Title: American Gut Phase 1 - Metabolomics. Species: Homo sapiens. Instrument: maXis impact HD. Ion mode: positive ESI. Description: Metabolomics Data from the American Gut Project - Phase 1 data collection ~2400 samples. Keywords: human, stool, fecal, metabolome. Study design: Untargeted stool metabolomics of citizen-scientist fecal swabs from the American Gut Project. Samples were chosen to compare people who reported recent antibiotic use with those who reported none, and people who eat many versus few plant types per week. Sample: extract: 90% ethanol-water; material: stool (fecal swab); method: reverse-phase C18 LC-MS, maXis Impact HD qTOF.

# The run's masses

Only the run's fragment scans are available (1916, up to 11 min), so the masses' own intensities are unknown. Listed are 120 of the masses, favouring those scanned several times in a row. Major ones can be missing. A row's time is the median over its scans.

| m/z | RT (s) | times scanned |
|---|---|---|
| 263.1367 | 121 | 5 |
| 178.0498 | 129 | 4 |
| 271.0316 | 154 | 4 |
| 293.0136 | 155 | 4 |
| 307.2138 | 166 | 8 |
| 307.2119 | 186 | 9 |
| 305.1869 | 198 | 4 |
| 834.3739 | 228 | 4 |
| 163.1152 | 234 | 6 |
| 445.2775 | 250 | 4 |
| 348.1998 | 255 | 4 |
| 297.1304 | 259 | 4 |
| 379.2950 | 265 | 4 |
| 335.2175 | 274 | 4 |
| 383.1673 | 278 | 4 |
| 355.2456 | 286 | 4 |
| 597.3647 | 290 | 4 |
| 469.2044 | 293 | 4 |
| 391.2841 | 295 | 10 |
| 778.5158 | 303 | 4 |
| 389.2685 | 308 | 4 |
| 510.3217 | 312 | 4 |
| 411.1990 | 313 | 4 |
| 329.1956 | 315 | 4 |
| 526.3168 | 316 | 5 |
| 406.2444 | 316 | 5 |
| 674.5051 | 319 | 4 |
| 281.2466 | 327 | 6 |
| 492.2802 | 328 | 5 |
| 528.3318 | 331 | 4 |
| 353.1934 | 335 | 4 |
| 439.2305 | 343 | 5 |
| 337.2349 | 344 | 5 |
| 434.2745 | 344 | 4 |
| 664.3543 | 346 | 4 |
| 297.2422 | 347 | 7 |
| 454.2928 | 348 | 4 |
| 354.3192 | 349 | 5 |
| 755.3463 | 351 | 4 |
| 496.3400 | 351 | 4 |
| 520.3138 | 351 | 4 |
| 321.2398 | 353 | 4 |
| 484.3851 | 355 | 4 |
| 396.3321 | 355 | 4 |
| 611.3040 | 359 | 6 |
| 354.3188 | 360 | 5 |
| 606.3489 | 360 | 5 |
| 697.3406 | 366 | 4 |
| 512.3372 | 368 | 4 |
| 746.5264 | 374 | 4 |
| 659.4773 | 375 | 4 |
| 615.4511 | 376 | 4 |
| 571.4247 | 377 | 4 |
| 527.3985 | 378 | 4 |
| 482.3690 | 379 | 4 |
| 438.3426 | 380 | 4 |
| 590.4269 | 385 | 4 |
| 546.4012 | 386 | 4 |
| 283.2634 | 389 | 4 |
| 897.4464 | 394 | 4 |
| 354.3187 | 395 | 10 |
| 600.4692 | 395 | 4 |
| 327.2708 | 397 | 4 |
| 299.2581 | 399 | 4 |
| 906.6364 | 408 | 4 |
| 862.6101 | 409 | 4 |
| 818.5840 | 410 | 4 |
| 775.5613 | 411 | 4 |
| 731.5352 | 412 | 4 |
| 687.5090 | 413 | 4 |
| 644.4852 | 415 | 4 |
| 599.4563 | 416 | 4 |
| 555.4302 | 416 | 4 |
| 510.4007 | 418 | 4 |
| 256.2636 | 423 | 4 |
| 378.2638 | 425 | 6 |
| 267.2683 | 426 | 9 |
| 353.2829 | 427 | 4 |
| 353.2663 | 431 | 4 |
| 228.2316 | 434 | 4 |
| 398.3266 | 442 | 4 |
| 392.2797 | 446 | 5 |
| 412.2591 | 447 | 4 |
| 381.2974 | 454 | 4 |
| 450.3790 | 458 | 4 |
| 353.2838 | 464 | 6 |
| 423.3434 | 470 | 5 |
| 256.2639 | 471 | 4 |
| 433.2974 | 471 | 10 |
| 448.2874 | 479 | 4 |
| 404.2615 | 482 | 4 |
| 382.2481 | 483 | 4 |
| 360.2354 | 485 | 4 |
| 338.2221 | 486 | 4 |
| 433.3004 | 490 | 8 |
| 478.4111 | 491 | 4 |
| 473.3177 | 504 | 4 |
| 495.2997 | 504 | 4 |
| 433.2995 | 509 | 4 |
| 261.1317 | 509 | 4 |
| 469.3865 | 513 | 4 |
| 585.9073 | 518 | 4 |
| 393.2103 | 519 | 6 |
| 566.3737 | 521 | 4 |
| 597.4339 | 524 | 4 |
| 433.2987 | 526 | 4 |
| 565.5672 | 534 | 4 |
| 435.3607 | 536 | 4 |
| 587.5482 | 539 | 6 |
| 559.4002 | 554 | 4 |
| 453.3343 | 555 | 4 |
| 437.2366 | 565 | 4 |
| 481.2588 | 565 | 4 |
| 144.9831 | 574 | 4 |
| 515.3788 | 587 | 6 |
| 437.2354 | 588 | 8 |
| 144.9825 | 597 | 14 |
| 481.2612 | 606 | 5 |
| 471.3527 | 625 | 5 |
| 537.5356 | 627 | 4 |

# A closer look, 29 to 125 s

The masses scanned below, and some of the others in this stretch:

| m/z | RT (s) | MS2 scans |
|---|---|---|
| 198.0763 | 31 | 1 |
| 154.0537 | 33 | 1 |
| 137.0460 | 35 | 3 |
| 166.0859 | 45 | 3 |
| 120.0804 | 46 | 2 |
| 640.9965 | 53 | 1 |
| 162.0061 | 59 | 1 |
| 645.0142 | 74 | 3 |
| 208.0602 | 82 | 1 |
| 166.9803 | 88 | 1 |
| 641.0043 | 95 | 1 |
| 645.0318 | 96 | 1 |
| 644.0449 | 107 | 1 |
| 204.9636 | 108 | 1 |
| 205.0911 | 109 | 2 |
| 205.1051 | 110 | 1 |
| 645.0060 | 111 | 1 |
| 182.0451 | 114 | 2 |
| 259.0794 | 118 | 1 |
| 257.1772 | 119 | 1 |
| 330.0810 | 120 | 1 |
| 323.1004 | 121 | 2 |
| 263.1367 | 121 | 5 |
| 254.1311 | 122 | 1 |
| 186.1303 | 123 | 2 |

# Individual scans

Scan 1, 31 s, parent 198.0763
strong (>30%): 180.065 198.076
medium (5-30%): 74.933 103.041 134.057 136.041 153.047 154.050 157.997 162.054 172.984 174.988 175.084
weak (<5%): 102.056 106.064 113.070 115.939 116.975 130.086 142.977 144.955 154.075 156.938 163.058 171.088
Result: C9H12NO4+; most likely C9H11NO4 as [M+H]+. No structure assigned. Confidence 0.92.
Assigned peaks: 154.050 C7H8NO3+; 162.054 C9H8NO2+; 180.065 C9H10NO3+; 198.076 precursor

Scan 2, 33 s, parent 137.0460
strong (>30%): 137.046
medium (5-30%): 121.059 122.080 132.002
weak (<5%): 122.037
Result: Tentative composition C5H5N4O+.

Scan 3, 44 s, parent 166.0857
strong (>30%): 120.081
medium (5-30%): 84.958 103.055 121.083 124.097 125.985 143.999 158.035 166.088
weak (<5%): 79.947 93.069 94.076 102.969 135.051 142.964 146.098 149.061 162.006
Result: [M+H]+ of C9H11NO2, probably Phenylalanine, NC(Cc1ccccc1)C(=O)O. Confidence 0.90. Likely class: Carboxylic acids and derivatives. This scan alone may not settle the call.
Assigned peaks: 93.069 C7H9+ (piece *Cc1ccccc1); 120.081 C8H10N+ phenylalanine immonium
Structure candidates for C9H11NO2 [M+H]+, most likely first: Phenylalanine, NC(Cc1ccccc1)C(=O)O 0.90; not listed 0.10

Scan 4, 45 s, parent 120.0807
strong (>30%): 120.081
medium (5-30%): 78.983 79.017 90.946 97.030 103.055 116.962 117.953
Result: Tentative composition C8H10N+.

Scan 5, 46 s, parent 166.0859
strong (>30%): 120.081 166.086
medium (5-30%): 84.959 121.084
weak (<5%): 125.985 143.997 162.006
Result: [M+H]+ of C9H11NO2, probably Phenylalanine, NC(Cc1ccccc1)C(=O)O. This scan alone may not settle the call. Confidence 0.77.
Assigned peaks: 120.081 C8H10N+ phenylalanine immonium; 166.086 precursor
Structure candidates for C9H11NO2 [M+H]+, most likely first: Phenylalanine, NC(Cc1ccccc1)C(=O)O 0.77; not listed 0.23

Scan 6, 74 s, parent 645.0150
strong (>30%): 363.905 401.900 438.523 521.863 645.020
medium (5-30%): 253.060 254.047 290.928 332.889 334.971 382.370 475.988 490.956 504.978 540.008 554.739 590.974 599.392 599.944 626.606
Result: Reads as inorganic or metal-containing ion. Confidence 0.65.

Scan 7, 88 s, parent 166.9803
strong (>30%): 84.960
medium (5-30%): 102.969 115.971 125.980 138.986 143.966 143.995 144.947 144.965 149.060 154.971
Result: Reads as inorganic or metal-containing ion. Confidence 0.65.

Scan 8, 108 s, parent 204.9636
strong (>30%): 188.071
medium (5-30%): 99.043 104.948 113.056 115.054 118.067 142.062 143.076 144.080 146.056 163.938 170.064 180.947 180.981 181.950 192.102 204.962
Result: No formula scored well. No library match.

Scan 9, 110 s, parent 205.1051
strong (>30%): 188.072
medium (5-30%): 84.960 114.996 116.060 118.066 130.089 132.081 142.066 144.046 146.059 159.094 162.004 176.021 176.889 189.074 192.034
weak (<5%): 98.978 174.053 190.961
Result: No formula scored well. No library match.

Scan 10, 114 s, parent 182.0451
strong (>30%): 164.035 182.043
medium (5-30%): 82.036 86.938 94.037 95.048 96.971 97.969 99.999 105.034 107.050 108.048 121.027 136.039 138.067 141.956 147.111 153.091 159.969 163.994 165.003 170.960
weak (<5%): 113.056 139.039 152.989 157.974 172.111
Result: Mass differences fit H2O to 164.035, CH2O2 to 136.039. No formula scored well. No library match.

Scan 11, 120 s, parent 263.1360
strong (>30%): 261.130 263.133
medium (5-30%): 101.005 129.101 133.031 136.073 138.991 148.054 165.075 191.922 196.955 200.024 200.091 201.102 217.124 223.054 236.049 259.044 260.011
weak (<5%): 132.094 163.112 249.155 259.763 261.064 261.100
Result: Tentative composition C12H20N2NaO3+. Another ion of the same compound would help confirm this.

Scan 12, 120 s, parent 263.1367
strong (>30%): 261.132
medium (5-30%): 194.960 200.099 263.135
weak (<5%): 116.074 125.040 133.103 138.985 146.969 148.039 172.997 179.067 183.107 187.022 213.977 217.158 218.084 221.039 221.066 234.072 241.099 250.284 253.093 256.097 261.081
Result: Tentative composition C12H20N2NaO3+. Another ion of the same compound would help confirm this.

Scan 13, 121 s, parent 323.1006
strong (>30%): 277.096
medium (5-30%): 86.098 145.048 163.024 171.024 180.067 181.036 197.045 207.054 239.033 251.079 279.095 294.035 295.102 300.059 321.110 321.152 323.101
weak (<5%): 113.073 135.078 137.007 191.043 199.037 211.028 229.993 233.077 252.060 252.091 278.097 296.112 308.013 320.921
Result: Tentative composition C16H16N2NaO4+. Confidence 0.58.
Assigned peaks: 145.048 C4H10NaO4+; 181.036 C9H6N2NaO+; 199.037 C10H8NaO3+; 207.054 C11H8N2NaO+; 251.079 C13H12N2NaO2+; 277.096 C15H14N2NaO2+; 323.101 precursor

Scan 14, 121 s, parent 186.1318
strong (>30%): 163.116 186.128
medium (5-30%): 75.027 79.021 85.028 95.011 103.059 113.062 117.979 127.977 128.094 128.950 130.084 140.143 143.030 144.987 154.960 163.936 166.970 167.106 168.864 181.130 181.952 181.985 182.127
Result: By mass alone: 140.143 C9H18N+. No formula scored well. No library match.

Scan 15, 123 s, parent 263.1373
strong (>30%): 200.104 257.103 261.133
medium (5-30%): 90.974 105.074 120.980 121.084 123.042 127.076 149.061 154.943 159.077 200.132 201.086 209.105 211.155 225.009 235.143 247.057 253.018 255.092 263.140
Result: Mass differences fit CO to 235.143, 3 H2O to 209.105. No formula scored well. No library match.

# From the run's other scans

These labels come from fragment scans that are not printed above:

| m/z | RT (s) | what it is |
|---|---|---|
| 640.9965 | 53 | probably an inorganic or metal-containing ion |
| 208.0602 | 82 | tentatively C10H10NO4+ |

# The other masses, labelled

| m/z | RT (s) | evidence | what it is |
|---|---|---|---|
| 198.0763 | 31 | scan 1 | probably C9H11NO4 [M+H]+ |
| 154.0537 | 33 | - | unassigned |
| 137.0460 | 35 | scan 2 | tentatively C5H5N4O+ |
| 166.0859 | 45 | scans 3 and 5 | likely Phenylalanine, C9H11NO2 [M+H]+ |
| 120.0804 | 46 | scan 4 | tentatively C8H10N+ |
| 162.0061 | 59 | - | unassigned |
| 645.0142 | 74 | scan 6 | probably an inorganic or metal-containing ion |
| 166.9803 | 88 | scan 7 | probably an inorganic or metal-containing ion |
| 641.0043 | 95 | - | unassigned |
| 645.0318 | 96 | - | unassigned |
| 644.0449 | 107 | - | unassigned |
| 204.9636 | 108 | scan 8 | unassigned |
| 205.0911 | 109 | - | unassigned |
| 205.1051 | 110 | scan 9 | unassigned |
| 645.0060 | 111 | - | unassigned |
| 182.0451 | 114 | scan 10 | unassigned |
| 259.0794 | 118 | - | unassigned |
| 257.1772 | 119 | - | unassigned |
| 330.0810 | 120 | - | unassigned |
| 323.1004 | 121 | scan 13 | tentatively C16H16N2NaO4+ |
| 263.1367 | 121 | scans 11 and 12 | tentatively C12H20N2NaO3+ |
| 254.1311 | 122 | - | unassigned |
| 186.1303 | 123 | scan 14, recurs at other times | unassigned (perhaps background, or a peak's tail) |